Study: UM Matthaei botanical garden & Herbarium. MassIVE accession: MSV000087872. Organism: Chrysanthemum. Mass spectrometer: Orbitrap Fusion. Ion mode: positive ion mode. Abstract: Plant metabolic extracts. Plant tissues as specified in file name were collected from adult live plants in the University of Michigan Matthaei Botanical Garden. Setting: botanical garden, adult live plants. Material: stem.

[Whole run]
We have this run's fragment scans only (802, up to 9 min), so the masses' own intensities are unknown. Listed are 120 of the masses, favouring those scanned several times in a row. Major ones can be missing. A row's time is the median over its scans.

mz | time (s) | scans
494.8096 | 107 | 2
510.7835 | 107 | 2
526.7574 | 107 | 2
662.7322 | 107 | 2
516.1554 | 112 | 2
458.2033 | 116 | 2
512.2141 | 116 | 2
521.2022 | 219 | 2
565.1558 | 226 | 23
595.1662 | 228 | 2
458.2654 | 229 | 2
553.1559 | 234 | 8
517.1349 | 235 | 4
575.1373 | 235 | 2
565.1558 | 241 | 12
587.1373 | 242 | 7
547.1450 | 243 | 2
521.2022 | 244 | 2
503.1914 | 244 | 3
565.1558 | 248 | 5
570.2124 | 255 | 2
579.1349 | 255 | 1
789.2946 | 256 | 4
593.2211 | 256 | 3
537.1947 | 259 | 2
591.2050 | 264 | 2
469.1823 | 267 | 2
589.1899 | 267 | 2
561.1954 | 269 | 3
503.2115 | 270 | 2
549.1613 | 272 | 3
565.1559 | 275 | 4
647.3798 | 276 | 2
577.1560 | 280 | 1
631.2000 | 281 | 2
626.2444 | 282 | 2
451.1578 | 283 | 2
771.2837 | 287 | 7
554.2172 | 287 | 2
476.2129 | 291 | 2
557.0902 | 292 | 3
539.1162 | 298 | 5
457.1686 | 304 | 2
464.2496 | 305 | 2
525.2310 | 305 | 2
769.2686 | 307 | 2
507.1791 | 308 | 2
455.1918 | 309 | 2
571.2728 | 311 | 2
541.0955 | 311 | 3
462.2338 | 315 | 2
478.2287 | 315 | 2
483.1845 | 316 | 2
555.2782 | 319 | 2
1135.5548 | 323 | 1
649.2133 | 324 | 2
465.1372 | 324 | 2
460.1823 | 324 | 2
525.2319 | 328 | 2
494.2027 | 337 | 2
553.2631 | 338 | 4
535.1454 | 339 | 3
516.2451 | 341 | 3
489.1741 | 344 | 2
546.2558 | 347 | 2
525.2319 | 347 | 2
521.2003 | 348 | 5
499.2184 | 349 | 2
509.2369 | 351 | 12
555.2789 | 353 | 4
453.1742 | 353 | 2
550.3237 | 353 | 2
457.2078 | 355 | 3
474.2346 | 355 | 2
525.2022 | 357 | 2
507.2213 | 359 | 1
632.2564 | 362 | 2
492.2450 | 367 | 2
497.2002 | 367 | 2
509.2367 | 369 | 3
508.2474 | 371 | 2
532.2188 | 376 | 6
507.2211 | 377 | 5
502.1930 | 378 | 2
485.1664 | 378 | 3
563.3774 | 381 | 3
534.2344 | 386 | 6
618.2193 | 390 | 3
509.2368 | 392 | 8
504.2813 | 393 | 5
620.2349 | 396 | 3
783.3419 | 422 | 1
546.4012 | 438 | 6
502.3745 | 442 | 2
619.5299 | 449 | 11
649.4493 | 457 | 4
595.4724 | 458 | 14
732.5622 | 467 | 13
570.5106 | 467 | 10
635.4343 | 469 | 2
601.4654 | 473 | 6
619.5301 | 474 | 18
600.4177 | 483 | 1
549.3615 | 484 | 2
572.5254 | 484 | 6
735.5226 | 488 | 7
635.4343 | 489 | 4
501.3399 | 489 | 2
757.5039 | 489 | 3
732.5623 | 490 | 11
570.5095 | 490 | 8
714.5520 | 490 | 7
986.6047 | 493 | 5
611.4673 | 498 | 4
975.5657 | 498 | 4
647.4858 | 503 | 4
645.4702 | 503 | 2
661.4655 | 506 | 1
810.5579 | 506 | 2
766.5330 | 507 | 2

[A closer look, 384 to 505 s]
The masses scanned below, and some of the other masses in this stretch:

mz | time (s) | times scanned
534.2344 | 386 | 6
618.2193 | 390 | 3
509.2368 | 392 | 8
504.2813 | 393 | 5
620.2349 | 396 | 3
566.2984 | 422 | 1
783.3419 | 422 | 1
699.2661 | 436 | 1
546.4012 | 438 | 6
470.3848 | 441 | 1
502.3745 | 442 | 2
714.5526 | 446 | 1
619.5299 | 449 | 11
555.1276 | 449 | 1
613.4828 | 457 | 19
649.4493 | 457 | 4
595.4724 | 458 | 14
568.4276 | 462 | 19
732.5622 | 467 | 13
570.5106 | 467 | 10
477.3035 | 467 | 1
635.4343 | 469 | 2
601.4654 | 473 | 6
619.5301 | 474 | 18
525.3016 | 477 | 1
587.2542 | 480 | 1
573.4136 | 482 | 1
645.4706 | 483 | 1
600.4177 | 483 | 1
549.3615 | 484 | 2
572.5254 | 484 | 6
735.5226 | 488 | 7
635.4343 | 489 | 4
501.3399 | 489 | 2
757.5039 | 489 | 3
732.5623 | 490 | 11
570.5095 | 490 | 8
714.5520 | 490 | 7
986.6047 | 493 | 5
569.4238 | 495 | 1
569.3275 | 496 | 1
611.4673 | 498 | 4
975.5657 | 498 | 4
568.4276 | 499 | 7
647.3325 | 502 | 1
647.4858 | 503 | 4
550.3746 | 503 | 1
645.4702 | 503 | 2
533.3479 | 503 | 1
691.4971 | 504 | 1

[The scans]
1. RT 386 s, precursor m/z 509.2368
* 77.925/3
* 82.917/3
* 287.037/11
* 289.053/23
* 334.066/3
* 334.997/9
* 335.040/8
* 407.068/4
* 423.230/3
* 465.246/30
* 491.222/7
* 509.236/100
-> Likely formula C24H38O10 ([M+Na]+, ion C24H38NaO10+). A better scan would help confirm this. Estimated probability 0.92.
Fragment ions:
- 287.037 = C9H12NaO9+
- 289.053 = C9H14NaO9+
- 465.246 = C23H38NaO8+
- 509.236 = C24H38NaO10+ precursor

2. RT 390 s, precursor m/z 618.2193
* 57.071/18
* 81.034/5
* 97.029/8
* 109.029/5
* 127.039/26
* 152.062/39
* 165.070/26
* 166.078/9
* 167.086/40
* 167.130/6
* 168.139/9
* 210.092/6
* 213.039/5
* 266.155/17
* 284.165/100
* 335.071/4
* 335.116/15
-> Low-mass fragments fit 168.139 C10H18NO+, 127.039 C6H7O3+, 97.029 C5H5O2+, 57.071 C4H9+. Candidate ion formulas, none certain: C30H36NO13+, score 0.47. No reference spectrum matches.

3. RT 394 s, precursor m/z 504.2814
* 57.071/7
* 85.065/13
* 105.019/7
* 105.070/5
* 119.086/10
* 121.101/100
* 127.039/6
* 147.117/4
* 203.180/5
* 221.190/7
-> Elutes with scan 1, and together they fit one molecule, C24H38O10, as [M+Na]+ there and [M+NH4]+ here. That would make the ion C24H42NO10+.
Fragment ions:
- 57.071 = C4H9+
- 85.065 = C5H9O+
- 105.019 = C3H5O4+
- 105.070 = C8H9+
- 119.086 = C9H11+
- 121.101 = C9H13+
- 127.039 = C6H7O3+
- 147.117 = C11H15+
- 203.180 = C15H23+
- 221.190 = C15H25O+

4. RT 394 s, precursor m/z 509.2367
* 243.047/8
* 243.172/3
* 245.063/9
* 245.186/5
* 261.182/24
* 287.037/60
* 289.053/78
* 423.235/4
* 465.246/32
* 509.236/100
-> Likely formula C24H38O10 ([M+Na]+, ion C24H38NaO10+). Estimated probability 0.95.
Fragment ions:
- 243.047 = C8H12NaO7+
- 243.172 = C15H24NaO+
- 245.063 = C8H14NaO7+
- 261.182 = C15H26NaO2+
- 287.037 = C9H12NaO9+
- 289.053 = C9H14NaO9+
- 423.235 = C21H36NaO7+
- 465.246 = C23H38NaO8+
- 509.236 = C24H38NaO10+ precursor

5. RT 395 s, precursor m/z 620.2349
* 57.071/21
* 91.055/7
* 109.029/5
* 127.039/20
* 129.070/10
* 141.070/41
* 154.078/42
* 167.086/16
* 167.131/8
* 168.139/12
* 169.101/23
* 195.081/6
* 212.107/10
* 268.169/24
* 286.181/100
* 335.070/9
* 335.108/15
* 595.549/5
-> Candidate ion formulas, none certain: C30H38NO13+, score 0.59. Assuming C30H38NO13+: assigned ions: 335.108 C24H15O2+, 286.181 C18H24NO2+, 268.169 C18H22NO+, 212.107 C14H14NO+, 195.081 C14H11O+, 169.101 C13H13+, 168.139 C10H18NO+, 167.086 C13H11+, 141.070 C11H9+, 129.070 C10H9+, 127.039 C6H7O3+, 109.029 C6H5O2+, 91.055 C7H7+, 57.071 C4H9+. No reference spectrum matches.

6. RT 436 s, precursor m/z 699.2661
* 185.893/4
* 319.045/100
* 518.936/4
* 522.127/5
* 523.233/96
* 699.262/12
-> Precursor loses C6H8O6 to 523.233. Candidate ion formulas, none certain: C36H43O14+, score 0.37. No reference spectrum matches.

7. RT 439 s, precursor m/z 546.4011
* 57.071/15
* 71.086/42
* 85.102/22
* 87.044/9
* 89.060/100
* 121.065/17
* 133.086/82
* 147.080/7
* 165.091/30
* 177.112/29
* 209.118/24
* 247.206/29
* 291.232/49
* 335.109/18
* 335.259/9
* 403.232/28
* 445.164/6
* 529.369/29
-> [M+NH4]+ of C29H52O8; a weak lead is CCCCCCCCCc1ccc(OCCOCCOCCOCCOCCOCCOCCO)cc1 or something close to it. Estimated probability 0.52. Class: Benzene and substituted derivatives.
Fragment ions:
- 57.071 = C4H9+
- 71.086 = C5H11+
- 85.102 = C6H13+
- 87.044 = C4H7O2+
- 121.065 = C8H9O+
- 147.080 = C10H11O+
- 165.091 = C10H13O2+
- 209.118 = C12H17O3+
- 247.206 = C17H27O+
- 291.232 = C19H31O2+
- 403.232 = C20H35O8+
Chance of each structure for C29H52O8 [M+NH4]+:
- 21% CCCCCCCCCc1ccc(OCCOCCOCCOCCOCCOCCOCCO)cc1
- 18% CCCCCCC(C)(C)c1ccc(OCCOCCOCCOCCOCCOCCOCCO)cc1
- 61% something else

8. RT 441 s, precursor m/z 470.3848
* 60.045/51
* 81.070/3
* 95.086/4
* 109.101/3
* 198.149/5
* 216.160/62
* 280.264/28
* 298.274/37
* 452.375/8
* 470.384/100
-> A weak lead: Cer 27:2;O4, C27H51NO5, [M+H]+. Estimated probability 0.57.
Fragment ions:
- 60.045 = C2H6NO+
- 81.070 = C6H9+
- 95.086 = C7H11+
- 109.101 = C8H13+
- 198.149 = C11H20NO2+
- 216.160 = C11H22NO3+
- 280.264 = C18H34NO+
- 298.274 = C18H36NO2+
- 452.375 = C27H50NO4+
- 470.384 = C27H52NO5+ precursor

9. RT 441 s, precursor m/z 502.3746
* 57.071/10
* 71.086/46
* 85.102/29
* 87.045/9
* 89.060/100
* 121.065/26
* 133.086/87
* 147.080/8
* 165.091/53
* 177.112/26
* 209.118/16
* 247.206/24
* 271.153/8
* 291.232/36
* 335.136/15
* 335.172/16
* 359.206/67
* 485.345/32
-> Likely formula C27H48O7 ([M+NH4]+, ion C27H52NO7+). Estimated probability 0.97. Class: Benzene and substituted derivatives.
Fragment ions:
- 57.071 = C4H9+
- 71.086 = C5H11+
- 85.102 = C6H13+
- 87.045 = C4H7O2+
- 121.065 = C8H9O+
- 147.080 = C10H11O+
- 165.091 = C10H13O2+
- 209.118 = C12H17O3+
- 247.206 = C17H27O+
- 359.206 = C18H31O7+
Chance of each structure for C27H48O7 [M+NH4]+:
- 21% CCCCCCC(C)(C)c1ccc(OCCOCCOCCOCCOCCOCCO)cc1
- 14% CCCCCCCCCc1ccc(OCCOCCOCCOCCOCCOCCO)cc1
- 65% something else

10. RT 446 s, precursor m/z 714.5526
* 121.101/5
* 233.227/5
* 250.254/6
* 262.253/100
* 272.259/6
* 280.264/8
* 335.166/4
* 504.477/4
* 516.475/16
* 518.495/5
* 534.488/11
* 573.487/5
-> A weak lead: HexCer 34:2;O3, C40H75NO9, [M+H]+. Estimated probability 0.61.
Fragment ions:
- 121.101 = C9H13+
- 233.227 = C17H29+
- 250.254 = C17H32N+
- 262.253 = C18H32N+
- 272.259 = C16H34NO2+
- 280.264 = C18H34NO+
- 335.166 = C22H23O3+
- 504.477 = C33H62NO2+
- 518.495 = C34H64NO2+
- 534.488 = C34H64NO3+
- 573.487 = C37H65O4+

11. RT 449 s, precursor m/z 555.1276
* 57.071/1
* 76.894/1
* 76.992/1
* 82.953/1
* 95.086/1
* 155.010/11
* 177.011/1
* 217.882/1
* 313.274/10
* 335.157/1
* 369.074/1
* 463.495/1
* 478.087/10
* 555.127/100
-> Best ion formula, uncertain: C31H23O10+. A better scan would help confirm this.

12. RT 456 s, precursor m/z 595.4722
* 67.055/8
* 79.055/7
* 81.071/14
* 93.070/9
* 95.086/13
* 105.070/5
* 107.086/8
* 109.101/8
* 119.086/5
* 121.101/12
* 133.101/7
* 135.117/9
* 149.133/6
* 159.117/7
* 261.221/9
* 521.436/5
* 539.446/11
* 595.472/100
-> Composition C39H63O4+; not identified further. Estimated probability 1.00. Class: Glycerolipids.
Fragment ions:
- 67.055 = C5H7+
- 79.055 = C6H7+
- 81.071 = C6H9+
- 93.070 = C7H9+
- 95.086 = C7H11+
- 105.070 = C8H9+
- 107.086 = C8H11+
- 109.101 = C8H13+
- 119.086 = C9H11+
- 121.101 = C9H13+
- 133.101 = C10H13+
- 135.117 = C10H15+
- 149.133 = C11H17+
- 159.117 = C12H15+
- 261.221 = C18H29O+
- 521.436 = C36H57O2+
- 539.446 = C36H59O3+
- 595.472 = C39H63O4+ precursor

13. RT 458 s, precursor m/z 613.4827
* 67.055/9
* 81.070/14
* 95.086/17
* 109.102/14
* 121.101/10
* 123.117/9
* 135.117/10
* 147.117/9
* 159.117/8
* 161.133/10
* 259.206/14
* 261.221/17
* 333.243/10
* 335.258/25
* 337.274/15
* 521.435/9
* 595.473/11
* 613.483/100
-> Composition C39H65O5+; not identified further. Estimated probability 1.00. Class: Glycerolipids.
Fragment ions:
- 67.055 = C5H7+
- 81.070 = C6H9+
- 95.086 = C7H11+
- 109.102 = C8H13+
- 121.101 = C9H13+
- 123.117 = C9H15+
- 135.117 = C10H15+
- 147.117 = C11H15+
- 159.117 = C12H15+
- 161.133 = C12H17+
- 259.206 = C18H27O+
- 261.221 = C18H29O+
- 333.243 = C21H33O3+
- 335.258 = C21H35O3+
- 337.274 = C21H37O3+
- 521.435 = C36H57O2+
- 595.473 = C39H63O4+
- 613.483 = C39H65O5+ precursor

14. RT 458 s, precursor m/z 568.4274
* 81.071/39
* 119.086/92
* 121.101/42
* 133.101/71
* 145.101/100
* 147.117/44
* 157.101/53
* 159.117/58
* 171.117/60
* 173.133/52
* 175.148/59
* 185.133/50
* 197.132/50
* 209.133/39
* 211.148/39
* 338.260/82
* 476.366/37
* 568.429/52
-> Low-mass fragments fit 173.133 C13H17+, 171.117 C13H15+, 159.117 C12H15+, 157.101 C12H13+, 147.117 C11H15+, 145.101 C11H13+, 133.101 C10H13+, 121.101 C9H13+, 119.086 C9H11+, 81.071 C6H9+. Candidate ion formulas, none certain: C36H59NO2P+, score 0.14. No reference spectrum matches.

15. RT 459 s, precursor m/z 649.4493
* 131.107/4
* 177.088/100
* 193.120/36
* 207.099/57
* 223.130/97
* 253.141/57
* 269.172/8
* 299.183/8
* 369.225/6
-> Likely formula C32H66O11 ([M+Na]+, ion C32H66NaO11+). Another ion of the same compound would help confirm this. Estimated probability 0.77.
Fragment ions:
- 131.107 = C7H15O2+
- 269.172 = C13H26NaO4+
- 299.183 = C14H28NaO5+

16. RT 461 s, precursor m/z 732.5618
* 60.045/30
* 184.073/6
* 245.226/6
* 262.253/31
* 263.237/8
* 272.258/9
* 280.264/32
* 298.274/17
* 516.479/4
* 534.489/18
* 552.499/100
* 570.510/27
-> Likely formula C40H77NO10 ([M+H]+, ion C40H78NO10+). Estimated probability 0.99.
Fragment ions:
- 60.045 = C2H6NO+
- 245.226 = C18H29+
- 262.253 = C18H32N+
- 263.237 = C18H31O+
- 272.258 = C16H34NO2+
- 280.264 = C18H34NO+
- 298.274 = C18H36NO2+
- 534.489 = C34H64NO3+
- 552.499 = C34H66NO4+
- 570.510 = C34H68NO5+

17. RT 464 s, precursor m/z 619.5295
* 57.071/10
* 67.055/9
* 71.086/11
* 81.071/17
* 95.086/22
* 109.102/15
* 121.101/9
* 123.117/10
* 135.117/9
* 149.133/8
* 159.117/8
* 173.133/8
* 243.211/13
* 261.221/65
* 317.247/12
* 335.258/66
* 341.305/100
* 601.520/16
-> Likely formula C39H70O5 ([M+H]+, ion C39H71O5+). Estimated probability 1.00. Class: Glycerolipids.
Fragment ions:
- 57.071 = C4H9+
- 67.055 = C5H7+
- 71.086 = C5H11+
- 81.071 = C6H9+
- 95.086 = C7H11+
- 109.102 = C8H13+
- 121.101 = C9H13+
- 123.117 = C9H15+
- 135.117 = C10H15+
- 149.133 = C11H17+
- 159.117 = C12H15+
- 173.133 = C13H17+
- 243.211 = C18H27+
- 261.221 = C18H29O+
- 317.247 = C21H33O2+
- 335.258 = C21H35O3+
- 341.305 = C21H41O3+
- 601.520 = C39H69O4+

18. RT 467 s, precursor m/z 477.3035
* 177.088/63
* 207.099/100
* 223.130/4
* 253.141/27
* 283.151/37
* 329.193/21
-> Formula: undetermined. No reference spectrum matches.

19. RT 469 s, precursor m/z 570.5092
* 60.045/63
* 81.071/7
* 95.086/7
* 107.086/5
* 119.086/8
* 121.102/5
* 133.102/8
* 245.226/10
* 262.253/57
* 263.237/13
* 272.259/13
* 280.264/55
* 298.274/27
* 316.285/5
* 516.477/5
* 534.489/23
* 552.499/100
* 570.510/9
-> Composition C34H68NO5+; not identified further. Estimated probability 1.00.
Fragment ions:
- 60.045 = C2H6NO+
- 81.071 = C6H9+
- 95.086 = C7H11+
- 107.086 = C8H11+
- 119.086 = C9H11+
- 121.102 = C9H13+
- 133.102 = C10H13+
- 245.226 = C18H29+
- 262.253 = C18H32N+
- 263.237 = C18H31O+
- 272.259 = C16H34NO2+
- 280.264 = C18H34NO+
- 298.274 = C18H36NO2+
- 316.285 = C18H38NO3+
- 516.477 = C34H62NO2+
- 534.489 = C34H64NO3+
- 552.499 = C34H66NO4+
- 570.510 = C34H68NO5+ precursor

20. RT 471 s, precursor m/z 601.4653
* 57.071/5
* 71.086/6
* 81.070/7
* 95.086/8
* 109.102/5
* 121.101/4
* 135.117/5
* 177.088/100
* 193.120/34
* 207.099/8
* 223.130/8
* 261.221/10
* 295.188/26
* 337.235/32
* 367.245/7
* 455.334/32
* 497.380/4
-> Low-mass fragments fit 95.086 C7H11+, 81.070 C6H9+, 71.086 C5H11+, 57.071 C4H9+. Formula: undetermined. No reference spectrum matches.

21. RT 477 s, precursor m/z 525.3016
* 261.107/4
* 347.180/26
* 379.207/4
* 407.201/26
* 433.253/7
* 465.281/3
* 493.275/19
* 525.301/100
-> Precursor loses CH4O to 493.275, C2H4O2 to 465.281. Candidate ion formulas, none certain: C23H45N2O11+, score 0.39; C35H41O4+, score 0.08. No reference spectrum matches.

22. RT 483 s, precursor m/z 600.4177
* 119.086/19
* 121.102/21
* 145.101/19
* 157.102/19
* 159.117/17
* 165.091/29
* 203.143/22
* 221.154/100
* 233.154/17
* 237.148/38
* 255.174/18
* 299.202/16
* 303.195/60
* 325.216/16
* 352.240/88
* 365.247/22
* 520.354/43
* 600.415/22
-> Low-mass fragments fit 159.117 C12H15+, 157.102 C12H13+, 145.101 C11H13+, 121.102 C9H13+, 119.086 C9H11+. Candidate ion formulas, none certain: C36H59NO4P+, score 0.23. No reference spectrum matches.

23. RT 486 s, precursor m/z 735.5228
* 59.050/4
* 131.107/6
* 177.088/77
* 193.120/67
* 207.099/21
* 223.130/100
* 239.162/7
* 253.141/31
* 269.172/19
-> Low-mass fragments fit 131.107 C7H15O2+. Candidate ion formulas, none certain: C37H76NaO12+, score 0.25. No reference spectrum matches.

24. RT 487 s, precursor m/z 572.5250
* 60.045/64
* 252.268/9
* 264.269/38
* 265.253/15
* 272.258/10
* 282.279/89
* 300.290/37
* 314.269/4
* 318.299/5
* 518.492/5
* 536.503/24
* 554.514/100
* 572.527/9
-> Likely formula C34H69NO5 ([M+H]+, ion C34H70NO5+). Estimated probability 0.98. Class: Sphingolipids.
Fragment ions:
- 60.045 = C2H6NO+
- 252.268 = C17H34N+
- 264.269 = C18H34N+
- 265.253 = C18H33O+
- 272.258 = C16H34NO2+
- 282.279 = C18H36NO+
- 300.290 = C18H38NO2+
- 314.269 = C18H36NO3+
- 318.299 = C18H40NO3+
- 518.492 = C34H64NO2+
- 536.503 = C34H66NO3+
- 554.514 = C34H68NO4+
- 572.527 = C34H70NO5+ precursor

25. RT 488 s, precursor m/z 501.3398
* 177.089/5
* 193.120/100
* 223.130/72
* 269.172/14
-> Candidate ion formulas, none certain: C25H50NaO8+, score 0.23. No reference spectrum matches.

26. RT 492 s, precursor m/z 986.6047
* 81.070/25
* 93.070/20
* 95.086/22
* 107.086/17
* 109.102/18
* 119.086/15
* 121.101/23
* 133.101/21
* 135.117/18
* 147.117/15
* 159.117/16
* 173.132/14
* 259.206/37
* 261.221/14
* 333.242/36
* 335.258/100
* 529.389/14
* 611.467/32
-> Low-mass fragments fit 173.132 C13H17+, 159.117 C12H15+, 147.117 C11H15+, 135.117 C10H15+, 133.101 C10H13+, 121.101 C9H13+, 119.086 C9H11+, 109.102 C8H13+, 107.086 C8H11+, 95.086 C7H11+, 93.070 C7H9+, 81.070 C6H9+. Formula: undetermined. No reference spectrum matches.

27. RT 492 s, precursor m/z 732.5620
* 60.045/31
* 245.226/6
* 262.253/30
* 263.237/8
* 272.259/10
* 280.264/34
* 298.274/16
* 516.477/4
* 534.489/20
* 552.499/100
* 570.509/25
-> Likely formula C40H77NO10 ([M+H]+, ion C40H78NO10+). Estimated probability 0.99.
Fragment ions:
- 60.045 = C2H6NO+
- 245.226 = C18H29+
- 262.253 = C18H32N+
- 263.237 = C18H31O+
- 272.259 = C16H34NO2+
- 280.264 = C18H34NO+
- 298.274 = C18H36NO2+
- 534.489 = C34H64NO3+
- 552.499 = C34H66NO4+
- 570.509 = C34H68NO5+

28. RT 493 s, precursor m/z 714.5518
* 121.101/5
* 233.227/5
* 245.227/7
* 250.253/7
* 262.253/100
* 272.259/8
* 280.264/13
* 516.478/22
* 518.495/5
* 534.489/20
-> A weak lead: HexCer 34:2;O3, C40H75NO9, [M+H]+. Estimated probability 0.63.
Fragment ions:
- 121.101 = C9H13+
- 233.227 = C17H29+
- 245.227 = C18H29+
- 250.253 = C17H32N+
- 262.253 = C18H32N+
- 272.259 = C16H34NO2+
- 280.264 = C18H34NO+
- 516.478 = C34H62NO2+
- 518.495 = C34H64NO2+
- 534.489 = C34H64NO3+

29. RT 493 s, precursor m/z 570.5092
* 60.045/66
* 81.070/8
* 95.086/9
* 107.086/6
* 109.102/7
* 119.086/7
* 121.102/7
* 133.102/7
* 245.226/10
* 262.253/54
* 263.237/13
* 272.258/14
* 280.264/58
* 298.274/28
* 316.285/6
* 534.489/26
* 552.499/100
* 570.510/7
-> Composition C34H68NO5+; not identified further. Estimated probability 1.00.
Fragment ions:
- 60.045 = C2H6NO+
- 81.070 = C6H9+
- 95.086 = C7H11+
- 107.086 = C8H11+
- 109.102 = C8H13+
- 119.086 = C9H11+
- 121.102 = C9H13+
- 133.102 = C10H13+
- 245.226 = C18H29+
- 262.253 = C18H32N+
- 263.237 = C18H31O+
- 272.258 = C16H34NO2+
- 280.264 = C18H34NO+
- 298.274 = C18H36NO2+
- 316.285 = C18H38NO3+
- 534.489 = C34H64NO3+
- 552.499 = C34H66NO4+
- 570.510 = C34H68NO5+ precursor

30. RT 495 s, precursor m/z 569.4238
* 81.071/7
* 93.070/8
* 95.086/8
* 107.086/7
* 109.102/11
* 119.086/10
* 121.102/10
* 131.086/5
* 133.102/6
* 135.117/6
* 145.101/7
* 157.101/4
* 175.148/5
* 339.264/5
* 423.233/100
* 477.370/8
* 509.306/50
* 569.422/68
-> Low-mass fragments fit 145.101 C11H13+, 135.117 C10H15+, 133.102 C10H13+, 131.086 C10H11+, 121.102 C9H13+, 119.086 C9H11+, 109.102 C8H13+, 107.086 C8H11+, 95.086 C7H11+, 93.070 C7H9+, 81.071 C6H9+. Formula: undetermined. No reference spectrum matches.

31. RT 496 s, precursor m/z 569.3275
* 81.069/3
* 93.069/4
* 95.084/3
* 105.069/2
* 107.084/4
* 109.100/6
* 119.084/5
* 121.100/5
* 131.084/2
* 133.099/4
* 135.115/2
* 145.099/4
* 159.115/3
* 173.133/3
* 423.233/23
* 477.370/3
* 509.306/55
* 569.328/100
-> Precursor loses C2H4O2 to 509.306. Low-mass fragments fit 81.069 C6H9+. Formula: undetermined. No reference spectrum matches.

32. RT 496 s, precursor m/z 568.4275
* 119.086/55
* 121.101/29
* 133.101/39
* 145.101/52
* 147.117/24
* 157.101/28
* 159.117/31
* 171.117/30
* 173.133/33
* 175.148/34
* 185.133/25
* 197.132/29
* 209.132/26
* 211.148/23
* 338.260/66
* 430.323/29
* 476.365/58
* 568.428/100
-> Low-mass fragments fit 173.133 C13H17+, 171.117 C13H15+, 159.117 C12H15+, 157.101 C12H13+, 147.117 C11H15+, 145.101 C11H13+, 133.101 C10H13+, 121.101 C9H13+, 119.086 C9H11+. Candidate ion formulas, none certain: C36H59NO2P+, score 0.14. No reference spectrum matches.

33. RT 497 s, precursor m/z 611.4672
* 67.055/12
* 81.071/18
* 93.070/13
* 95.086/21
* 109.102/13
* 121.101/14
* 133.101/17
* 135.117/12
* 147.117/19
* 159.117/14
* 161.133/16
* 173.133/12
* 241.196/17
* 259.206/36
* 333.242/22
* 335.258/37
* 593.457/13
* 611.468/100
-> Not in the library, but it fragments like DG 36:6 offset by -2.0157 = -H2. 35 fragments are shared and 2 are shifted. Ion C39H63O5+, neutral C39H62O5. Probably two fewer hydrogens (one more ring or double bond); the site is not known. The link is tentative.
Fragment ions:
- 67.055 = C5H7+
- 81.071 = C6H9+
- 93.070 = C7H9+
- 95.086 = C7H11+
- 109.102 = C8H13+
- 121.101 = C9H13+
- 133.101 = C10H13+
- 135.117 = C10H15+
- 147.117 = C11H15+
- 159.117 = C12H15+
- 161.133 = C12H17+
- 173.133 = C13H17+
- 259.206 = C18H27O+
- 333.242 = C21H33O3+
- 335.258 = C21H35O3+
- 611.468 = C39H63O5+ precursor

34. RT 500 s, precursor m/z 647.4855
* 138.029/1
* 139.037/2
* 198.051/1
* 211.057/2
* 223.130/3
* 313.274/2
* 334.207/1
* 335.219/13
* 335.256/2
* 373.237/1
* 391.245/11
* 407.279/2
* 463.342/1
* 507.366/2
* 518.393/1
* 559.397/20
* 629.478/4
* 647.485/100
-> Likely formula C37H68O7 ([M+Na]+, ion C37H68NaO7+). Estimated probability 0.76.
Fragment ions:
- 139.037 = C5H8NaO3+
- 211.057 = C8H12NaO5+
- 223.130 = C11H20NaO3+
- 313.274 = C19H37O3+
- 335.219 = C18H32NaO4+
- 335.256 = C19H36NaO3+
- 391.245 = C21H36NaO5+
- 559.397 = C32H56NaO6+
- 629.478 = C37H66NaO6+
- 647.485 = C37H68NaO7+ precursor

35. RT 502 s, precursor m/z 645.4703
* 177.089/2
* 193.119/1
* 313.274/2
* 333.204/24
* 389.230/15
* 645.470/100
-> Best ion formula, uncertain: C37H66NaO7+. Estimated probability 0.56.
Fragment ions:
- 177.089 = C9H14NaO2+
- 193.119 = C10H18NaO2+
- 313.274 = C19H37O3+
- 333.204 = C18H30NaO4+
- 389.230 = C21H34NaO5+
- 645.470 = C37H66NaO7+ precursor

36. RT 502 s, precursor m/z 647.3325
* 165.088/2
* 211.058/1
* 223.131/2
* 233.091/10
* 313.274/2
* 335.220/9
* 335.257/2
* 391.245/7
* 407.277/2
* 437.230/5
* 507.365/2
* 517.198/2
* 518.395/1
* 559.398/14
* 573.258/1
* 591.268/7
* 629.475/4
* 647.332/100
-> Best ion formula, uncertain: C33H53NaO9P+. Another ion of the same compound would help confirm this. Estimated probability 0.68.
Fragment ions:
- 165.088 = C8H14NaO2+
- 211.058 = C8H12NaO5+
- 223.131 = C11H20NaO3+
- 233.091 = C8H19NaO4P+
- 313.274 = C19H37O3+
- 391.245 = C21H36NaO5+
- 407.277 = C22H40NaO5+
- 517.198 = C25H35NaO8P+
- 573.258 = C29H43NaO8P+
- 591.268 = C29H45NaO9P+
- 647.332 = C33H53NaO9P+ precursor

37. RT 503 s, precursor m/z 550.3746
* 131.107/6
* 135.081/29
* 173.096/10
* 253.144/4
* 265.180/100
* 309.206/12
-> Tentatively CCCCOCCOCC(O)COc1ccc(C(C)(C)c2ccc(OCC(O)COCCCC)cc2)cc1 (C31H48O7, [M+NH4]+). Estimated probability 0.65. Class: Benzene and substituted derivatives.
Fragment ions:
- 131.107 = C7H15O2+
- 135.081 = C9H11O+
- 173.096 = C12H13O+
- 253.144 = C14H21O4+
- 265.180 = C16H25O3+
- 309.206 = C18H29O4+
Chance of each structure for C31H48O7 [M+NH4]+:
- 65% CCCCOCCOCC(O)COc1ccc(C(C)(C)c2ccc(OCC(O)COCCCC)cc2)cc1
- 3% CC(C)COCCOCC(O)COc1ccc(C(C)(C)c2ccc(OCC(O)COCC(C)C)cc2)cc1 (in silico)
- 32% something else

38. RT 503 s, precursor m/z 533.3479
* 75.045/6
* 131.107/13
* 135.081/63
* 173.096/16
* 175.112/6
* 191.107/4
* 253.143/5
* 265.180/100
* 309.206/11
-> Appears at about the same time as scan 37, and the two masses fit one molecule, C31H48O7, as [M+NH4]+ there and [M+H]+ here. Likely CCCCOCCOCC(O)COc1ccc(C(C)(C)c2ccc(OCC(O)COCCCC)cc2)cc1 (C31H48O7, [M+H]+). Estimated probability 0.74. Class: Benzene and substituted derivatives.
Fragment ions:
- 75.045 = C3H7O2+
- 131.107 = C7H15O2+
- 135.081 = C9H11O+
- 173.096 = C12H13O+
- 175.112 = C12H15O+
- 191.107 = C12H15O2+
- 253.143 = C14H21O4+
- 265.180 = C16H25O3+
- 309.206 = C18H29O4+
Chance of each structure for C31H48O7 [M+H]+:
- 74% CCCCOCCOCC(O)COc1ccc(C(C)(C)c2ccc(OCC(O)COCCCC)cc2)cc1
- 26% something else

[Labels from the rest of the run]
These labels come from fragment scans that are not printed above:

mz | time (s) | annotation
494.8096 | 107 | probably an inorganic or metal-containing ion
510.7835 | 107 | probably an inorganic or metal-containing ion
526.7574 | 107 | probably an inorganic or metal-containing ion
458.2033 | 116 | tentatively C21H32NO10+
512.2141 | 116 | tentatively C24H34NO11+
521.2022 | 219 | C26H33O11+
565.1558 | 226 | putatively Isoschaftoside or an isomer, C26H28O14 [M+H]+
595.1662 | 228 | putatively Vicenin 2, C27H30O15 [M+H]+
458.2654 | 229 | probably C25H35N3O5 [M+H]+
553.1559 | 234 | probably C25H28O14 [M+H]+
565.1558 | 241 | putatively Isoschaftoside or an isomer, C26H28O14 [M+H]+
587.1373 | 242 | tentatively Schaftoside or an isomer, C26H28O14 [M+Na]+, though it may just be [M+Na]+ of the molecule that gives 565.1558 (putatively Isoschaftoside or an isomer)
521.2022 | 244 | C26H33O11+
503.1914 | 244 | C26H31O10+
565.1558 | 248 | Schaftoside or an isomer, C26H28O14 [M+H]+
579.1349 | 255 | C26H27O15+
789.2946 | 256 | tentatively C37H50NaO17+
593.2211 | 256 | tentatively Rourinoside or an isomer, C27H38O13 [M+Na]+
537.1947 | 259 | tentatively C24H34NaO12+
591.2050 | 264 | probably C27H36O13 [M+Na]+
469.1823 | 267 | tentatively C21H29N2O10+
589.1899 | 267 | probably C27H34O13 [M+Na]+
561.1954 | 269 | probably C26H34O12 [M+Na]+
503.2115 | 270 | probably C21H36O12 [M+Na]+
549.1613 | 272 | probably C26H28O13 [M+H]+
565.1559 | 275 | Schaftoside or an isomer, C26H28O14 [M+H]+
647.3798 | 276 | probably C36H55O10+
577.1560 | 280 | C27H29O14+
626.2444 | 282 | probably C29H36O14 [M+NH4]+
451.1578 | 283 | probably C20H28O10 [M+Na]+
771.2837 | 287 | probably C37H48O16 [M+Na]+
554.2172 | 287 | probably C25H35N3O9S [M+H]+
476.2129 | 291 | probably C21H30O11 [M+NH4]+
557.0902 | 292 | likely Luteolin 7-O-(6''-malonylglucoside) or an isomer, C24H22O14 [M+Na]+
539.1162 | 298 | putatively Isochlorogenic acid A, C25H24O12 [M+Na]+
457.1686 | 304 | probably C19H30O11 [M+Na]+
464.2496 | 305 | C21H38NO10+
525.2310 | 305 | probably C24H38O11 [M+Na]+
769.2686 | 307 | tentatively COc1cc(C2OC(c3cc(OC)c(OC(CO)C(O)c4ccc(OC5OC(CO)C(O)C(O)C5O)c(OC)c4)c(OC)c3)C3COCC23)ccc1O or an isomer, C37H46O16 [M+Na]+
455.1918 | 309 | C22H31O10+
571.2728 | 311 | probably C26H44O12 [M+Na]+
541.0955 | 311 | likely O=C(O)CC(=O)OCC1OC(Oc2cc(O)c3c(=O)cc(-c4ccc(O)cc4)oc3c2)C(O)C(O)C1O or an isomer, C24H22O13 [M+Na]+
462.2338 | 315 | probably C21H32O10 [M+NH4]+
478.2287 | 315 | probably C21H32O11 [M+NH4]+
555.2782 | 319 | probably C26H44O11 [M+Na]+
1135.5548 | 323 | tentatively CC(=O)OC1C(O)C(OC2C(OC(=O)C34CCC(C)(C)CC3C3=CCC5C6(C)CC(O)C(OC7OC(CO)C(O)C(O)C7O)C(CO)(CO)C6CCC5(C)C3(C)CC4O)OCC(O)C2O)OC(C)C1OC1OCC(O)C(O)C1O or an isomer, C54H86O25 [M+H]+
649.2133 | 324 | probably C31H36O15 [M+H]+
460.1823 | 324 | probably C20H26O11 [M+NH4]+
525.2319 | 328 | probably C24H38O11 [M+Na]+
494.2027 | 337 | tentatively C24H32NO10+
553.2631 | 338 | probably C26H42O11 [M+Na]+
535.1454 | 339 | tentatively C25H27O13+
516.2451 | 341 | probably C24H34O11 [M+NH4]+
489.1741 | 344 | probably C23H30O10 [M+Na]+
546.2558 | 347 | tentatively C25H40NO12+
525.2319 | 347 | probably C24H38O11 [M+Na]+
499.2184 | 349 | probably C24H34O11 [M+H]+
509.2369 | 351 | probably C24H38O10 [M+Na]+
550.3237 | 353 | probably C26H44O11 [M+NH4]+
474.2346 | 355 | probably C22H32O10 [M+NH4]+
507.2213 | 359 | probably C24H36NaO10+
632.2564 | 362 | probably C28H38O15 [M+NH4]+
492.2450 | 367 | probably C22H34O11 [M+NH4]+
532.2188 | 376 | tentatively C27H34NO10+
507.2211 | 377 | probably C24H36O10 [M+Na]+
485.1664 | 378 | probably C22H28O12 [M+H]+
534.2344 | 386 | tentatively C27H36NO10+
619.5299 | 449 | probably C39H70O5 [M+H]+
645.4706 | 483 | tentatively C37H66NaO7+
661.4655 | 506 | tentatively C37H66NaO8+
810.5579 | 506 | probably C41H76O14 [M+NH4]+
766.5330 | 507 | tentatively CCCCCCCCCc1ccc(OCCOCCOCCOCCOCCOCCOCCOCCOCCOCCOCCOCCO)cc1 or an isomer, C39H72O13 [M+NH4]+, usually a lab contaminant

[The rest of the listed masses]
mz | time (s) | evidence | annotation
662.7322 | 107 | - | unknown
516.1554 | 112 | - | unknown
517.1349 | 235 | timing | probably [M+H-2H2O]+ of the molecule that gives 553.1559 (C25H28O14)
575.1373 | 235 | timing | probably [M+Na]+ of the molecule that gives 553.1559 (C25H28O14)
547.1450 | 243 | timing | probably [M+H-H2O]+ of the molecule that gives 565.1558 (putatively Isoschaftoside or an isomer)
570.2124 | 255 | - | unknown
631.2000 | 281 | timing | probably [M+Na]+ of the molecule that gives 626.2444 (C29H36O14)
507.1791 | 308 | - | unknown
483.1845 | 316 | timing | probably [M+Na]+ of the molecule that gives 478.2287 (C21H32O11)
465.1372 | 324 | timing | probably [M+Na]+ of the molecule that gives 460.1823 (C20H26O11)
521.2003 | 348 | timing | probably [M+Na]+ of the molecule that gives 499.2184 (C24H34O11)
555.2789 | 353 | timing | probably [M+Na]+ of the molecule that gives 550.3237 (C26H44O11)
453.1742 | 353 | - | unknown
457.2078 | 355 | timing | probably [M+H]+ of the molecule that gives 474.2346 (C22H32O10)
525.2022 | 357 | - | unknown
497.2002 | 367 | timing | probably [M+Na]+ of the molecule that gives 492.2450 (C22H34O11)
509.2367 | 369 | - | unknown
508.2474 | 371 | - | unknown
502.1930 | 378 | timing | probably [M+NH4]+ of the molecule that gives 485.1664 (C22H28O12)
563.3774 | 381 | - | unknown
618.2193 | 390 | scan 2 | unknown
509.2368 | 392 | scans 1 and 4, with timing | probably [M+Na]+ of the molecule that gives 504.2813 (C24H38O10)
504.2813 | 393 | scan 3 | probably C24H38O10 [M+NH4]+
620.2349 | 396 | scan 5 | unknown
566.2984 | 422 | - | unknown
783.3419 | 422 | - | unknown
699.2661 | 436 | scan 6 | unknown
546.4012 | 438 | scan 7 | tentatively CCCCCCCCCc1ccc(OCCOCCOCCOCCOCCOCCOCCO)cc1 or an isomer, C29H52O8 [M+NH4]+, usually a lab contaminant
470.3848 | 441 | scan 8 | tentatively Cer 27:2;O4, C27H51NO5 [M+H]+
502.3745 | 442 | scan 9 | probably C27H48O7 [M+NH4]+
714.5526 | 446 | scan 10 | tentatively HexCer 34:2;O3, C40H75NO9 [M+H]+
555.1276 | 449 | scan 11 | tentatively C31H23O10+
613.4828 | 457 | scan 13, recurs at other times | C39H65O5+ (perhaps background, or a peak's tail)
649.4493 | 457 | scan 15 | probably C32H66O11 [M+Na]+
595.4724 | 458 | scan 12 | C39H63O4+
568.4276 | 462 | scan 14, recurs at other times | unknown (perhaps background, or a peak's tail)
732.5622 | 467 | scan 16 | probably C40H77NO10 [M+H]+
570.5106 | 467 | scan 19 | C34H68NO5+
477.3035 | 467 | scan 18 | unknown
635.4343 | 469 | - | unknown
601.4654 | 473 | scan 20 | unknown
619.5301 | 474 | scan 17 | probably C39H70O5 [M+H]+
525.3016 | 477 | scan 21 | unknown
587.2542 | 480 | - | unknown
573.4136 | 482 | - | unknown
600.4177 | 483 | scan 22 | unknown
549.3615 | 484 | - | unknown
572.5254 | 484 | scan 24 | probably C34H69NO5 [M+H]+
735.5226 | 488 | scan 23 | unknown
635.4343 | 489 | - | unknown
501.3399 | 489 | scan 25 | unknown
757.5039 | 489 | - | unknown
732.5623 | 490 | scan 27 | probably C40H77NO10 [M+H]+
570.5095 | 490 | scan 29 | C34H68NO5+
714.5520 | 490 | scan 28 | tentatively HexCer 34:2;O3, C40H75NO9 [M+H]+
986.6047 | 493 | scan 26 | unknown
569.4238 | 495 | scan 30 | unknown
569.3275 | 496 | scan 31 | unknown
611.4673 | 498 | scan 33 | C39H63O5+
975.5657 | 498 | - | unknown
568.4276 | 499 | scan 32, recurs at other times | unknown (perhaps background, or a peak's tail)
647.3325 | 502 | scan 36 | tentatively C33H53NaO9P+
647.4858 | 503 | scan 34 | probably C37H68O7 [M+Na]+
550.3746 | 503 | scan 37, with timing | probably [M+NH4]+ of the molecule that gives 533.3479 (C31H48O7), usually a lab contaminant
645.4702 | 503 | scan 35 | tentatively C37H66NaO7+
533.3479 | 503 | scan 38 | likely CCCCOCCOCC(O)COc1ccc(C(C)(C)c2ccc(OCC(O)COCCCC)cc2)cc1, C31H48O7 [M+H]+, usually a lab contaminant
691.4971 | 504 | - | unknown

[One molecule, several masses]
- At 234 s, 3 masses probably come from one molecule, C25H28O14: 553.1559 [M+H]+, 575.1373 [M+Na]+ and 517.1349 [M+H-2H2O]+.
- At 241 s, 2 masses probably come from one molecule, putatively Isoschaftoside or an isomer (C26H28O14): 565.1558 [M+H]+ and 547.1450 [M+H-H2O]+.
- At 282 s, 2 masses probably come from one molecule, C29H36O14: 626.2444 [M+NH4]+ and 631.2000 [M+Na]+.
- At 315 s, 2 masses probably come from one molecule, C21H32O11: 478.2287 [M+NH4]+ and 483.1845 [M+Na]+.
- At 324 s, 2 masses probably come from one molecule, C20H26O11: 460.1823 [M+NH4]+ and 465.1372 [M+Na]+.
- At 349 s, 2 masses probably come from one molecule, C24H34O11: 499.2184 [M+H]+ and 521.2003 [M+Na]+.
- At 353 s, 2 masses probably come from one molecule, C26H44O11: 550.3237 [M+NH4]+ and 555.2789 [M+Na]+.
- At 355 s, 2 masses probably come from one molecule, C22H32O10: 474.2346 [M+NH4]+ and 457.2078 [M+H]+.
- At 367 s, 2 masses probably come from one molecule, C22H34O11: 492.2450 [M+NH4]+ and 497.2002 [M+Na]+.
- At 378 s, 2 masses probably come from one molecule, C22H28O12: 485.1664 [M+H]+ and 502.1930 [M+NH4]+.
- At 393 s, 2 masses probably come from one molecule, C24H38O10: 504.2813 [M+NH4]+ and 509.2368 [M+Na]+.
- At 503 s, 2 masses probably come from one molecule, likely CCCCOCCOCC(O)COc1ccc(C(C)(C)c2ccc(OCC(O)COCCCC)cc2)cc1 (C31H48O7), usually a lab contaminant: 533.3479 [M+H]+ and 550.3746 [M+NH4]+.